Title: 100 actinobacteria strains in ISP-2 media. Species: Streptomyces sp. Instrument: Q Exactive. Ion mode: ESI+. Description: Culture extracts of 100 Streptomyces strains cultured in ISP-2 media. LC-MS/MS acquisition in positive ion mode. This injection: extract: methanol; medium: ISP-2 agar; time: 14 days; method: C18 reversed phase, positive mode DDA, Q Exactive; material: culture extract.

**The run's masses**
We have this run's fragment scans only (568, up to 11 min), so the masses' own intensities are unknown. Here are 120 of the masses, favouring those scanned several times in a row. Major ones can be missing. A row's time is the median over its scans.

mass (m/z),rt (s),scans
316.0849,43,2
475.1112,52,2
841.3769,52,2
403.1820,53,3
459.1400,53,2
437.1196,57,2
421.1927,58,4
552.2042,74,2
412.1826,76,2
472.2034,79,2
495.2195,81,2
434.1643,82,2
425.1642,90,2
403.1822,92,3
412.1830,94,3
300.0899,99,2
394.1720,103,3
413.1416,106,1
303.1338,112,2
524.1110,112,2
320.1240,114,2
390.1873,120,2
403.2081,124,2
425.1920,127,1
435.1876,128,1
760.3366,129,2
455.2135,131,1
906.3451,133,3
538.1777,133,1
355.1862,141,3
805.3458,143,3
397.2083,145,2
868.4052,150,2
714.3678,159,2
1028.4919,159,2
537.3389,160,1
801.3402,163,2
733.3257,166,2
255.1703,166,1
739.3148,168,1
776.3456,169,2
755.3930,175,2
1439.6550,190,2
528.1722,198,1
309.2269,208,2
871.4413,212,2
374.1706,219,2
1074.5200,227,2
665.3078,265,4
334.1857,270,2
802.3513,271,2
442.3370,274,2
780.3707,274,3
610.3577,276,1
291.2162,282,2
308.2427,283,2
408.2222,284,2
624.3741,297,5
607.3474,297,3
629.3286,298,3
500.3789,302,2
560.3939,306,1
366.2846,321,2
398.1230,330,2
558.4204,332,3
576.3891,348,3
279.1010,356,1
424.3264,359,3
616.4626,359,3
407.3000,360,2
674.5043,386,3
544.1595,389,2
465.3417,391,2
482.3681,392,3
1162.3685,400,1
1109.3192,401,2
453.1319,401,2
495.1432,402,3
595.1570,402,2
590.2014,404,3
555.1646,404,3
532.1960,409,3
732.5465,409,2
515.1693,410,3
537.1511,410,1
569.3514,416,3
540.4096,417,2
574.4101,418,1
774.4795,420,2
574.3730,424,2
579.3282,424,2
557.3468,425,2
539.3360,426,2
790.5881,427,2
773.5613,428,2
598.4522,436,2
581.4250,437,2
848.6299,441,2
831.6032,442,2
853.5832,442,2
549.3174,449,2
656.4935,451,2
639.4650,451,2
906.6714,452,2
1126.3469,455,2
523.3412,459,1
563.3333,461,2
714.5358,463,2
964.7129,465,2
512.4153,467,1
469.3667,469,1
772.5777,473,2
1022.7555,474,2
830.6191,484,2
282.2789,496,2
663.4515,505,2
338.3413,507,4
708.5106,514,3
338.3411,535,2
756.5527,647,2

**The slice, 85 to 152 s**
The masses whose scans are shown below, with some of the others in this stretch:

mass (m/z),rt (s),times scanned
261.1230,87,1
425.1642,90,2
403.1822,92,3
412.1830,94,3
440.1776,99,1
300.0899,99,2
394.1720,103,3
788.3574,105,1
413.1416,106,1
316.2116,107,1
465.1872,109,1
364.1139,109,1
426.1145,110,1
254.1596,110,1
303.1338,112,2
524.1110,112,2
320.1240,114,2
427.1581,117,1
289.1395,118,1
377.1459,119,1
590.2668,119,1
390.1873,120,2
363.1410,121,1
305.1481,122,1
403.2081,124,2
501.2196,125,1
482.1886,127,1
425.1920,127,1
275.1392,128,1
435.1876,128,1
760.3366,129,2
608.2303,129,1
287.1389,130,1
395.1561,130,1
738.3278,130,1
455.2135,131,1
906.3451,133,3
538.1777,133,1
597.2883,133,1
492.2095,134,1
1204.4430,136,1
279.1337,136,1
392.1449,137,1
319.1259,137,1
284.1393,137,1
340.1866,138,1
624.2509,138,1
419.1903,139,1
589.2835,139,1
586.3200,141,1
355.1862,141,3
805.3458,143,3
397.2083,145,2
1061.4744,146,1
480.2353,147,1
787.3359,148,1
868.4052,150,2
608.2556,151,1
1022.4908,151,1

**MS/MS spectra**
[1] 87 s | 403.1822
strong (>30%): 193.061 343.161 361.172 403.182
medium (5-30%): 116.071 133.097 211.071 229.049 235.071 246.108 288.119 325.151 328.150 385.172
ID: Ion C16H27N4O8+, likely [M+H]+ of C16H26N4O8; structure open. (p = 0.89).
Peaks:
- 116.071 C5H10NO2+
- 133.097 C5H13N2O2+
- 193.061 C9H9N2O3+
- 211.071 C9H11N2O4+ (loss of C7H16N2O4)
- 229.049 C13H9O4+
- 246.108 C9H16N3O5+ (loss of C7H11NO3)
- 288.119 C11H18N3O6+ (loss of C5H9NO2)
- 325.151 C14H21N4O5+ (loss of C2H6O3)
- 328.150 C14H22N3O6+ (loss of C2H5NO2)
- 343.161 C14H23N4O6+ (loss of C2H4O2)
- 361.172 C14H25N4O7+ (loss of C2H2O)
- 385.172 C16H25N4O7+ (loss of H2O)
- 403.182 C16H27N4O8+ precursor

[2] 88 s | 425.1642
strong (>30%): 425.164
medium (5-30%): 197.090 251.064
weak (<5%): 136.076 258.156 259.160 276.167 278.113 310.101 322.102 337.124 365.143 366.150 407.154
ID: Elutes with scan 1, and together they fit one molecule, C16H26N4O8, as [M+H]+ there and [M+Na]+ here. [M+Na]+ of C16H26N4O8, probably CC(=O)N(O)CCCNC(=O)CC1(O)CC(=O)N(CCCN(O)C(C)=O)C1=O. (p = 0.74). Likely class: Carboxylic acids and derivatives.
Peaks:
- 136.076 C8H10NO+
- 197.090 C7H14N2NaO3+
- 251.064 C9H12N2NaO5+ (loss of C7H14N2O3)
- 278.113 C13H16N3O4+
- 310.101 C11H17N3NaO6+ (loss of C5H9NO2)
- 322.102 C12H17N3NaO6+ (loss of C4H9NO2)
- 365.143 C14H22N4NaO6+ (loss of C2H4O2)
- 366.150 C14H23N4NaO6+•
- 407.154 C16H24N4NaO7+ (loss of H2O)
- 425.164 C16H26N4NaO8+ precursor
Chance of each structure for C16H26N4O8 [M+Na]+:
- CC(=O)N(O)CCCNC(=O)CC1(O)CC(=O)N(CCCN(O)C(C)=O)C1=O: 0.74
- not listed: 0.26

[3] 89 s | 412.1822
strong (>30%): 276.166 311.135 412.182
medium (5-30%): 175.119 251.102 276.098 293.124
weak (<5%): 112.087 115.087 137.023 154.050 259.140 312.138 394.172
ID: Ion C17H26N5O7+, likely [M+H]+ of C17H25N5O7; structure open. (p = 1.00).
Peaks:
- 112.087 C5H10N3+
- 115.087 C5H11N2O+
- 137.023 C7H5O3+
- 154.050 C7H8NO3+
- 175.119 C6H15N4O2+
- 251.102 C12H15N2O4+ (loss of C5H11N3O3)
- 259.140 C10H19N4O4+ (loss of C7H7NO3)
- 276.098 C13H14N3O4+ (loss of C4H12N2O3)
- 276.166 C10H22N5O4+ (loss of C7H4O3)
- 293.124 C13H17N4O4+ (loss of C4H9NO3)
- 311.135 C13H19N4O5+ (loss of C4H7NO2)
- 394.172 C17H24N5O6+ (loss of H2O)
- 412.182 C17H26N5O7+ precursor
Chance of each structure for C17H25N5O7 [M+H]+:
- Benarthin, CC(O)C(NC(=O)C(CCCNC(=N)N)NC(=O)c1cccc(O)c1O)C(=O)O: 0.47
- not listed: 0.53

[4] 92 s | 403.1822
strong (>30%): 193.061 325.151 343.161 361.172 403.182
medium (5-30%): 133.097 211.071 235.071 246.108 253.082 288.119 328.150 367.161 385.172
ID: Appears at about the same time as scan 2, and the two masses fit one molecule, C16H26N4O8, as [M+Na]+ there and [M+H]+ here. The ion is then C16H27N4O8+.
Peaks:
- 133.097 C5H13N2O2+
- 193.061 C9H9N2O3+
- 211.071 C9H11N2O4+ (loss of C7H16N2O4)
- 246.108 C9H16N3O5+ (loss of C7H11NO3)
- 253.082 C11H13N2O5+ (loss of C5H14N2O3)
- 288.119 C11H18N3O6+ (loss of C5H9NO2)
- 325.151 C14H21N4O5+ (loss of C2H6O3)
- 328.150 C14H22N3O6+ (loss of C2H5NO2)
- 343.161 C14H23N4O6+ (loss of C2H4O2)
- 361.172 C14H25N4O7+ (loss of C2H2O)
- 367.161 C16H23N4O6+ (loss of 2 H2O)
- 385.172 C16H25N4O7+ (loss of H2O)
- 403.182 C16H27N4O8+ precursor

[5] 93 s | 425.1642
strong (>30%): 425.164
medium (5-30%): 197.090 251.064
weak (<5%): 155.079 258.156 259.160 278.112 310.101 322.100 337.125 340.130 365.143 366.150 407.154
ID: Elutes with scan 1, and together they fit one molecule, C16H26N4O8, as [M+H]+ there and [M+Na]+ here. [M+Na]+ of C16H26N4O8, probably CC(=O)N(O)CCCNC(=O)CC1(O)CC(=O)N(CCCN(O)C(C)=O)C1=O. (p = 0.76).
Peaks:
- 155.079 C5H12N2NaO2+
- 197.090 C7H14N2NaO3+
- 251.064 C9H12N2NaO5+ (loss of C7H14N2O3)
- 310.101 C11H17N3NaO6+ (loss of C5H9NO2)
- 322.100 C12H17N3NaO6+ (loss of C4H9NO2)
- 365.143 C14H22N4NaO6+ (loss of C2H4O2)
- 407.154 C16H24N4NaO7+ (loss of H2O)
- 425.164 C16H26N4NaO8+ precursor
Chance of each structure for C16H26N4O8 [M+Na]+:
- CC(=O)N(O)CCCNC(=O)CC1(O)CC(=O)N(CCCN(O)C(C)=O)C1=O: 0.76
- not listed: 0.24

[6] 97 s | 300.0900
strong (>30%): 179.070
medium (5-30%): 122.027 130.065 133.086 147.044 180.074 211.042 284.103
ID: The ion is C13H18NO5S+. (p = 0.98). Likely class: Carboxylic acids and derivatives.
Peaks:
- 122.027 C3H8NO2S+ (loss of C10H10O3)
- 130.065 C9H8N+ (loss of C4H10O5S)
- 133.086 C6H13O3+ (loss of C7H5NO2S)
- 147.044 C9H7O2+ (loss of C4H11NO3S)
- 179.070 C10H11O3+ (loss of C3H7NO2S)
- 211.042 C10H11O3S+ (loss of C3H7NO2)

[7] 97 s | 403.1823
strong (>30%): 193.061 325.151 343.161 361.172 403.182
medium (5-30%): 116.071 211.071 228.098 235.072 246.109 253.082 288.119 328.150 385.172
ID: Elutes with scan 2, and the two masses fit one molecule, C16H26N4O8, as [M+Na]+ there and [M+H]+ here. That would make the ion C16H27N4O8+.
Peaks:
- 116.071 C5H10NO2+
- 193.061 C9H9N2O3+
- 211.071 C9H11N2O4+ (loss of C7H16N2O4)
- 228.098 C9H14N3O4+ (loss of C7H13NO4)
- 246.109 C9H16N3O5+ (loss of C7H11NO3)
- 253.082 C11H13N2O5+ (loss of C5H14N2O3)
- 288.119 C11H18N3O6+ (loss of C5H9NO2)
- 325.151 C14H21N4O5+ (loss of C2H6O3)
- 328.150 C14H22N3O6+ (loss of C2H5NO2)
- 343.161 C14H23N4O6+ (loss of C2H4O2)
- 361.172 C14H25N4O7+ (loss of C2H2O)
- 385.172 C16H25N4O7+ (loss of H2O)
- 403.182 C16H27N4O8+ precursor

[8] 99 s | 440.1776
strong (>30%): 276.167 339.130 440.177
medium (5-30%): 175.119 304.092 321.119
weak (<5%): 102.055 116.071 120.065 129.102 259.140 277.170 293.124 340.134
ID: Formula candidates: C18H26N5O8+ 0.31. Small ions: 129.102 C6H13N2O+, 120.065 C4H10NO3+, 116.071 C5H10NO2+, 102.055 C4H8NO2+.

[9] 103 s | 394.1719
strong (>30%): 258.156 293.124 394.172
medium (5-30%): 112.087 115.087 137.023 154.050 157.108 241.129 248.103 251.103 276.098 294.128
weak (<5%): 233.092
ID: Ion C17H24N5O6+, likely [M+H]+ of C17H23N5O6; structure open. (p = 0.96).
Peaks:
- 112.087 C5H10N3+
- 115.087 C5H11N2O+
- 137.023 C7H5O3+
- 154.050 C7H8NO3+
- 157.108 C6H13N4O+
- 233.092 C12H13N2O3+ (loss of C5H11N3O3)
- 241.129 C10H17N4O3+ (loss of C7H7NO3)
- 248.103 C12H14N3O3+ (loss of C5H10N2O3)
- 251.103 C12H15N2O4+ (loss of C5H9N3O2)
- 258.156 C10H20N5O3+ (loss of C7H4O3)
- 276.098 C13H14N3O4+ (loss of C4H10N2O2)
- 293.124 C13H17N4O4+ (loss of C4H7NO2)
- 394.172 C17H24N5O6+ precursor

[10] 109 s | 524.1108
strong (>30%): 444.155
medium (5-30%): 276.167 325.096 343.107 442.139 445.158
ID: Ion formula probably C17H26N5O10S2+. (p = 0.56).
Peaks:
- 276.167 C10H22N5O4+
- 442.139 C17H24N5O7S+ (loss of H2O3S)
- 444.155 C17H26N5O7S+ (loss of SO3)

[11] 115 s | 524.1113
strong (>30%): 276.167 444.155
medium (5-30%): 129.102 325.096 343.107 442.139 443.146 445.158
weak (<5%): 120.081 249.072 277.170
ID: Ion formula probably C17H26N5O10S2+. (p = 0.56).
Peaks:
- 120.081 C8H10N+
- 129.102 C6H13N2O+
- 276.167 C10H22N5O4+
- 442.139 C17H24N5O7S+ (loss of H2O3S)
- 444.155 C17H26N5O7S+ (loss of SO3)

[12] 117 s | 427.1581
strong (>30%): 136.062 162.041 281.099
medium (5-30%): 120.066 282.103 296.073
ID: [M+H]+ of C16H22N6O8; a weak lead is CCC(O)C(NC(=O)Nc1ncnc2c1ncn2C1OC(CO)C(O)C1O)C(=O)O or something close to it. (p = 0.52).
Peaks:
- 120.066 C4H10NO3+
- 136.062 C5H6N5+
- 162.041 C6H4N5O+
- 281.099 C10H13N6O4+ (loss of C6H10O4)

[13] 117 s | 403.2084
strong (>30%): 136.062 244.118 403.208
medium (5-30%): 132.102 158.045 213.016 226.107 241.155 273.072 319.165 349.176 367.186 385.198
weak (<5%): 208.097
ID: Ion C18H31N2O8+, likely [M+H]+ of C18H30N2O8; structure open. A better scan would help confirm this. (p = 0.84).
Peaks:
- 132.102 C6H14NO2+
- 158.045 C6H8NO4+
- 208.097 C11H14NO3+ (loss of C7H17NO5)
- 226.107 C11H16NO4+ (loss of C7H15NO4)
- 241.155 C12H21N2O3+ (loss of C6H10O5)
- 244.118 C11H18NO5+ (loss of C7H13NO3)
- 273.072 C10H13N2O7+ (loss of C8H18O)
- 319.165 C17H23N2O4+
- 349.176 C18H25N2O5+ (loss of 3 H2O)
- 367.186 C18H27N2O6+ (loss of 2 H2O)
- 385.198 C18H29N2O7+ (loss of H2O)
- 403.208 C18H31N2O8+ precursor

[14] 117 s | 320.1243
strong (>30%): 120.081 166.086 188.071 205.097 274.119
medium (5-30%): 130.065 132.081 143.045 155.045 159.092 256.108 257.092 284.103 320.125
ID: [M+H]+ of C15H17N3O5; a weak lead is aspartyltryptophan, NC(CC(=O)O)C(=O)NC(Cc1c[nH]c2ccccc12)C(=O)O or something close to it. (p = 0.50).
Peaks:
- 120.081 C8H10N+
- 130.065 C9H8N+ (loss of C6H10N2O5)
- 132.081 C9H10N+ (loss of C6H8N2O5)
- 143.045 C5H7N2O3+ (loss of C10H11NO2)
- 155.045 C6H7N2O3+ (loss of C9H11NO2)
- 159.092 C10H11N2+ (loss of C5H7NO5)
- 166.086 C9H12NO2+ (loss of C6H6N2O3)
- 188.071 C11H10NO2+ (loss of C4H8N2O3)
- 205.097 C11H13N2O2+ (loss of C4H5NO3)
- 256.108 C14H14N3O2+ (loss of CH2O2 + H2O)
- 257.092 C14H13N2O3+ (loss of CH5NO2)
- 274.119 C14H16N3O3+ (loss of CH2O2)
- 284.103 C15H14N3O3+ (loss of 2 H2O)
- 320.125 C15H18N3O5+ precursor
Chance of each structure for C15H17N3O5 [M+H]+:
- aspartyltryptophan, NC(CC(=O)O)C(=O)NC(Cc1c[nH]c2ccccc12)C(=O)O: 0.12
- not listed: 0.88

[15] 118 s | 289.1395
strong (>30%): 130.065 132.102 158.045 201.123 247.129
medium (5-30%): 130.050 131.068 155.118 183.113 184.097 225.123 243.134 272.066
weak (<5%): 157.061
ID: Ion C12H21N2O6+, likely [M+H]+ of C12H20N2O6; structure open. (p = 0.99). Likely class: Carboxylic acids and derivatives.
Peaks:
- 130.050 C5H8NO3+ (loss of C7H13NO3)
- 130.065 C9H8N+
- 132.102 C6H14NO2+ (loss of C6H7NO4)
- 155.118 C8H15N2O+ (loss of C4H6O5)
- 157.061 C6H9N2O3+ (loss of C6H12O3)
- 158.045 C6H8NO4+ (loss of C6H13NO2)
- 183.113 C9H15N2O2+ (loss of C3H6O4)
- 184.097 C9H14NO3+ (loss of C3H7NO3)
- 201.123 C9H17N2O3+ (loss of C3H4O3)
- 225.123 C11H17N2O3+ (loss of CH2O2 + H2O)
- 243.134 C11H19N2O4+ (loss of CH2O2)
- 247.129 C10H19N2O5+ (loss of C2H2O)

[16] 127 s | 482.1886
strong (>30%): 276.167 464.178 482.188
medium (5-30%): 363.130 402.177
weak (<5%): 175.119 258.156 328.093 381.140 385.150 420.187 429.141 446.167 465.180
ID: Formula candidates: C18H33N3O10P+ 0.16; C23H29N3NaO7+ 0.09. Losses from the precursor: H2O to 464.178, 2 H2O to 446.167.

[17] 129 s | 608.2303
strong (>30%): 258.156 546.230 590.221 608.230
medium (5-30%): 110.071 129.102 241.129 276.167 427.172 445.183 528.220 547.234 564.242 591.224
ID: Formula candidates: C34H31FN5O5+ 0.23. Losses from the precursor: H2O to 590.221, CO2 to 564.242. Small ions: 110.071 C5H8N3+.

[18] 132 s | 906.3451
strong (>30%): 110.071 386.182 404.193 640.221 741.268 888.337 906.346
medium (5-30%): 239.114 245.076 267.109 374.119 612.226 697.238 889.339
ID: Ion C38H52N9O17+, likely [M+H]+ of C38H51N9O17; structure open. (p = 0.82).
Peaks:
- 110.071 C5H8N3+
- 245.076 C9H13N2O6+
- 888.337 C38H50N9O16+ (loss of H2O)
- 906.346 C38H52N9O17+ precursor

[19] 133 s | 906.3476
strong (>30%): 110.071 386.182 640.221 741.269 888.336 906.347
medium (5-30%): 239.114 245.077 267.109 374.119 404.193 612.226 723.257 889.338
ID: Ion C38H52N9O17+, likely [M+H]+ of C38H51N9O17; structure open. (p = 0.82).
Peaks:
- 110.071 C5H8N3+
- 888.336 C38H50N9O16+ (loss of H2O)
- 906.347 C38H52N9O17+ precursor

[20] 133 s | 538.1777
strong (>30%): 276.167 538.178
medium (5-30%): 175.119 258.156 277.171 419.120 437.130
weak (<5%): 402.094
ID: Not annotated.

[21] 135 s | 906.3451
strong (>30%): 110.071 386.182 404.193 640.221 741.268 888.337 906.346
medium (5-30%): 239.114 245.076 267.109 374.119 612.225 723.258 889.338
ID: Ion C38H52N9O17+, likely [M+H]+ of C38H51N9O17; structure open. (p = 0.82).
Peaks:
- 110.071 C5H8N3+
- 245.076 C9H13N2O6+
- 888.337 C38H50N9O16+ (loss of H2O)
- 906.346 C38H52N9O17+ precursor

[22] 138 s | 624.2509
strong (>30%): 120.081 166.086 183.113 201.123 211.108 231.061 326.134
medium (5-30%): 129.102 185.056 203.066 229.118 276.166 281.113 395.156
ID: Ion formula probably C27H38N5O12+. (p = 0.57).
Peaks:
- 120.081 C8H10N+
- 129.102 C6H13N2O+
- 166.086 C9H12NO2+
- 183.113 C9H15N2O2+
- 185.056 C7H9N2O4+
- 201.123 C9H17N2O3+
- 203.066 C7H11N2O5+
- 211.108 C10H15N2O3+
- 229.118 C10H17N2O4+
- 231.061 C8H11N2O6+
- 276.166 C10H22N5O4+
- 281.113 C13H17N2O5+
- 326.134 C14H20N3O6+

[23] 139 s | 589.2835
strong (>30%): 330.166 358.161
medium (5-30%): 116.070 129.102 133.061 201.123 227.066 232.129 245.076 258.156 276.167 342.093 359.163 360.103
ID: Ion formula probably C24H41N6O11+. (p = 0.56).
Peaks:
- 116.070 C5H10NO2+
- 129.102 C6H13N2O+
- 133.061 C4H9N2O3+
- 201.123 C9H17N2O3+
- 227.066 C9H11N2O5+
- 232.129 C9H18N3O4+
- 245.076 C9H13N2O6+
- 258.156 C10H20N5O3+
- 276.167 C10H22N5O4+
- 330.166 C14H24N3O6+
- 342.093 C13H16N3O8+
- 358.161 C15H24N3O7+
- 360.103 C13H18N3O9+

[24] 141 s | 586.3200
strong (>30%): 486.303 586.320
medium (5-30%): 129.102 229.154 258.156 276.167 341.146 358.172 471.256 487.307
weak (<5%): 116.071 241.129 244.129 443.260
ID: Small ions: 116.071 C5H10NO2+.

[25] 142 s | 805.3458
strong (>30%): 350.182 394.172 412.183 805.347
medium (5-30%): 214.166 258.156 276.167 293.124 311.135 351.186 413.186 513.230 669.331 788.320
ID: [M+H]+ of C34H48N10O13; a weak lead is Dibenarthin, CC(O)C(NC(=O)C(CCCNC(=N)N)NC(=O)c1cccc(O)c1O)C(=O)OC(C)C(NC(=O)C(CCCNC(=N)N)NC(=O)c1cccc(O)c1O)C(=O)O or something close to it. (p = 0.52).
Peaks:
- 214.166 C9H20N5O+
- 258.156 C10H20N5O3+
- 788.320 C34H46N9O13+ (loss of NH3)
- 805.347 C34H49N10O13+ precursor
Chance of each structure for C34H48N10O13 [M+H]+:
- Dibenarthin, CC(O)C(NC(=O)C(CCCNC(=N)N)NC(=O)c1cccc(O)c1O)C(=O)OC(C)C(NC(=O)C(CCCNC(=N)N)NC(=O)c1cccc(O)c1O)C(=O)O: 0.37
- not listed: 0.63

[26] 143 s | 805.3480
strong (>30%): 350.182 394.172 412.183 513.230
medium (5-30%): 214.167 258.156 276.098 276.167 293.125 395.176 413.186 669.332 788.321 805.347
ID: [M+H]+ of C34H48N10O13; a weak lead is Dibenarthin, CC(O)C(NC(=O)C(CCCNC(=N)N)NC(=O)c1cccc(O)c1O)C(=O)OC(C)C(NC(=O)C(CCCNC(=N)N)NC(=O)c1cccc(O)c1O)C(=O)O or something close to it. (p = 0.52). Likely class: Carboxylic acids and derivatives.
Peaks:
- 214.167 C9H20N5O+
- 258.156 C10H20N5O3+
- 276.098 C13H14N3O4+
- 788.321 C34H46N9O13+ (loss of NH3)
- 805.347 C34H49N10O13+ precursor
Chance of each structure for C34H48N10O13 [M+H]+:
- Dibenarthin, CC(O)C(NC(=O)C(CCCNC(=N)N)NC(=O)c1cccc(O)c1O)C(=O)OC(C)C(NC(=O)C(CCCNC(=N)N)NC(=O)c1cccc(O)c1O)C(=O)O: 0.37
- not listed: 0.63

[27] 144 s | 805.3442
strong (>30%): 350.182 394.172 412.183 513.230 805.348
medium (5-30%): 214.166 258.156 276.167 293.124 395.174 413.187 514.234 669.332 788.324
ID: [M+H]+ of C34H48N10O13; a weak lead is Dibenarthin, CC(O)C(NC(=O)C(CCCNC(=N)N)NC(=O)c1cccc(O)c1O)C(=O)OC(C)C(NC(=O)C(CCCNC(=N)N)NC(=O)c1cccc(O)c1O)C(=O)O or something close to it. (p = 0.52).
Peaks:
- 214.166 C9H20N5O+
- 258.156 C10H20N5O3+
- 788.324 C34H46N9O13+ (loss of NH3)
- 805.348 C34H49N10O13+ precursor
Chance of each structure for C34H48N10O13 [M+H]+:
- Dibenarthin, CC(O)C(NC(=O)C(CCCNC(=N)N)NC(=O)c1cccc(O)c1O)C(=O)OC(C)C(NC(=O)C(CCCNC(=N)N)NC(=O)c1cccc(O)c1O)C(=O)O: 0.37
- not listed: 0.63

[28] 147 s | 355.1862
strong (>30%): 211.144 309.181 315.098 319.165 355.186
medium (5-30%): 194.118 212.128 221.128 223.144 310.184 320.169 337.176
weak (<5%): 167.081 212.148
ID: [M+H]+ of C17H26N2O6; a weak lead is CC(C)CC1C(=O)N2CCCC2C2(O)OC(C(=O)O)(C(C)C)C(=O)N12 or something close to it. (p = 0.50).
Peaks:
- 167.081 C8H11N2O2+ (loss of C9H16O4)
- 194.118 C11H16NO2+ (loss of C6H11NO4)
- 211.144 C11H19N2O2+ (loss of C6H8O4)
- 212.128 C11H18NO3+ (loss of C6H9NO3)
- 221.128 C12H17N2O2+ (loss of C5H10O4)
- 223.144 C12H19N2O2+ (loss of C5H8O4)
- 309.181 C16H25N2O4+ (loss of CH2O2)
- 319.165 C17H23N2O4+ (loss of 2 H2O)
- 337.176 C17H25N2O5+ (loss of H2O)
- 355.186 C17H27N2O6+ precursor
Chance of each structure for C17H26N2O6 [M+H]+:
- CC(C)CC1C(=O)N2CCCC2C2(O)OC(C(=O)O)(C(C)C)C(=O)N12: 0.27
- not listed: 0.73

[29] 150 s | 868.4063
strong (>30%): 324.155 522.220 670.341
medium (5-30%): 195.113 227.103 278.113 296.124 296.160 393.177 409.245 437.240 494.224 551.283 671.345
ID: Ion formula probably C37H58N9O15+. A better scan would help confirm this. (p = 0.77).
Peaks:
- 195.113 C10H15N2O2+
- 227.103 C10H15N2O4+

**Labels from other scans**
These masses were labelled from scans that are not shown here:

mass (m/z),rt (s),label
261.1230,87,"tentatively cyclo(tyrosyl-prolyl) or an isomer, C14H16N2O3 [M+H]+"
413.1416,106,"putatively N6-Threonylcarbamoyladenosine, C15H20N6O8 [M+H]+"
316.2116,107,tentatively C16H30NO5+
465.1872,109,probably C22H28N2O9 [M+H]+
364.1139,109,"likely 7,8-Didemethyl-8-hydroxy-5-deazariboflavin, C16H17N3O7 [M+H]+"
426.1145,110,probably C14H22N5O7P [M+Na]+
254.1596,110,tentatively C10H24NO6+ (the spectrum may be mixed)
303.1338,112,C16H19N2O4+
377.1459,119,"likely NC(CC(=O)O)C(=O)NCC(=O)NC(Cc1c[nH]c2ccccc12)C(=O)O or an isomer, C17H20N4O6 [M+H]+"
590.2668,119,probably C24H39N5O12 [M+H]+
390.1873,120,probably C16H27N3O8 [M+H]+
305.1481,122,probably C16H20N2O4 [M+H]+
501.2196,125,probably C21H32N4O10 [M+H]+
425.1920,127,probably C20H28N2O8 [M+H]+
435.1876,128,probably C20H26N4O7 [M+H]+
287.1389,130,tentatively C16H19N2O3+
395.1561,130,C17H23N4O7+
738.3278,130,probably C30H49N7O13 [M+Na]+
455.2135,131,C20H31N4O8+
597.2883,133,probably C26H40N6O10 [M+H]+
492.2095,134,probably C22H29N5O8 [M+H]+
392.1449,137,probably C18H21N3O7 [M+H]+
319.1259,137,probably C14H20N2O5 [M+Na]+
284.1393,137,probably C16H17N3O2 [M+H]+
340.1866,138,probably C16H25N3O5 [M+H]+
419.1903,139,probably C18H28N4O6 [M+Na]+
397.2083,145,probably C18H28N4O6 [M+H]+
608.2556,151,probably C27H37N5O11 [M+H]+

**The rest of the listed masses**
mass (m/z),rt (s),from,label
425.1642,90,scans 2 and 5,"likely CC(=O)N(O)CCCNC(=O)CC1(O)CC(=O)N(CCCN(O)C(C)=O)C1=O, C16H26N4O8 [M+Na]+"
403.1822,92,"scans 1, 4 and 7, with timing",probably [M+H]+ of the molecule that gives 425.1642 (C16H26N4O8)
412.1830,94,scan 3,probably C17H25N5O7 [M+H]+
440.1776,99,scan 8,not assigned
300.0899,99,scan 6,C13H18NO5S+
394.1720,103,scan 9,probably C17H23N5O6 [M+H]+
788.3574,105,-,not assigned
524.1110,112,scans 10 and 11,tentatively C17H26N5O10S2+
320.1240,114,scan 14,"tentatively aspartyltryptophan or an isomer, C15H17N3O5 [M+H]+"
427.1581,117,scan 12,"tentatively CCC(O)C(NC(=O)Nc1ncnc2c1ncn2C1OC(CO)C(O)C1O)C(=O)O or an isomer, C16H22N6O8 [M+H]+"
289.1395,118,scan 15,probably C12H20N2O6 [M+H]+
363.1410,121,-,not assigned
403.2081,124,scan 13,probably C18H30N2O8 [M+H]+
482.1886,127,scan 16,not assigned
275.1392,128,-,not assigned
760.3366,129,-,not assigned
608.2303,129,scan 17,not assigned
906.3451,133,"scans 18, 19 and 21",probably C38H51N9O17 [M+H]+
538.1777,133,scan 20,not assigned
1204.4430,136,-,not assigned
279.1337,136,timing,probably [M+H-H2O]+ of the molecule that gives 319.1259 (C14H20N2O5)
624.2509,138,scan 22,tentatively C27H38N5O12+
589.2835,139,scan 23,tentatively C24H41N6O11+
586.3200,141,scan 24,not assigned
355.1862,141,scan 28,"tentatively CC(C)CC1C(=O)N2CCCC2C2(O)OC(C(=O)O)(C(C)C)C(=O)N12 or an isomer, C17H26N2O6 [M+H]+"
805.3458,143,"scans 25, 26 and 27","tentatively Dibenarthin or an isomer, C34H48N10O13 [M+H]+"
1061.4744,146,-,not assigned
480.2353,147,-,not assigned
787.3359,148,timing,probably [M+H-H2O]+ of the molecule that gives 805.3458 (tentatively Dibenarthin or an isomer)
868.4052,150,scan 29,tentatively C37H58N9O15+
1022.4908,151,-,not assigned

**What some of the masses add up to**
- At 90 s, 2 masses probably come from one molecule, likely CC(=O)N(O)CCCNC(=O)CC1(O)CC(=O)N(CCCN(O)C(C)=O)C1=O (C16H26N4O8): 425.1642 [M+Na]+ and 403.1822 [M+H]+.
- At 137 s, 2 masses probably come from one molecule, C14H20N2O5: 319.1259 [M+Na]+ and 279.1337 [M+H-H2O]+.
- At 143 s, 2 masses probably come from one molecule, tentatively Dibenarthin or an isomer (C34H48N10O13): 805.3458 [M+H]+ and 787.3359 [M+H-H2O]+.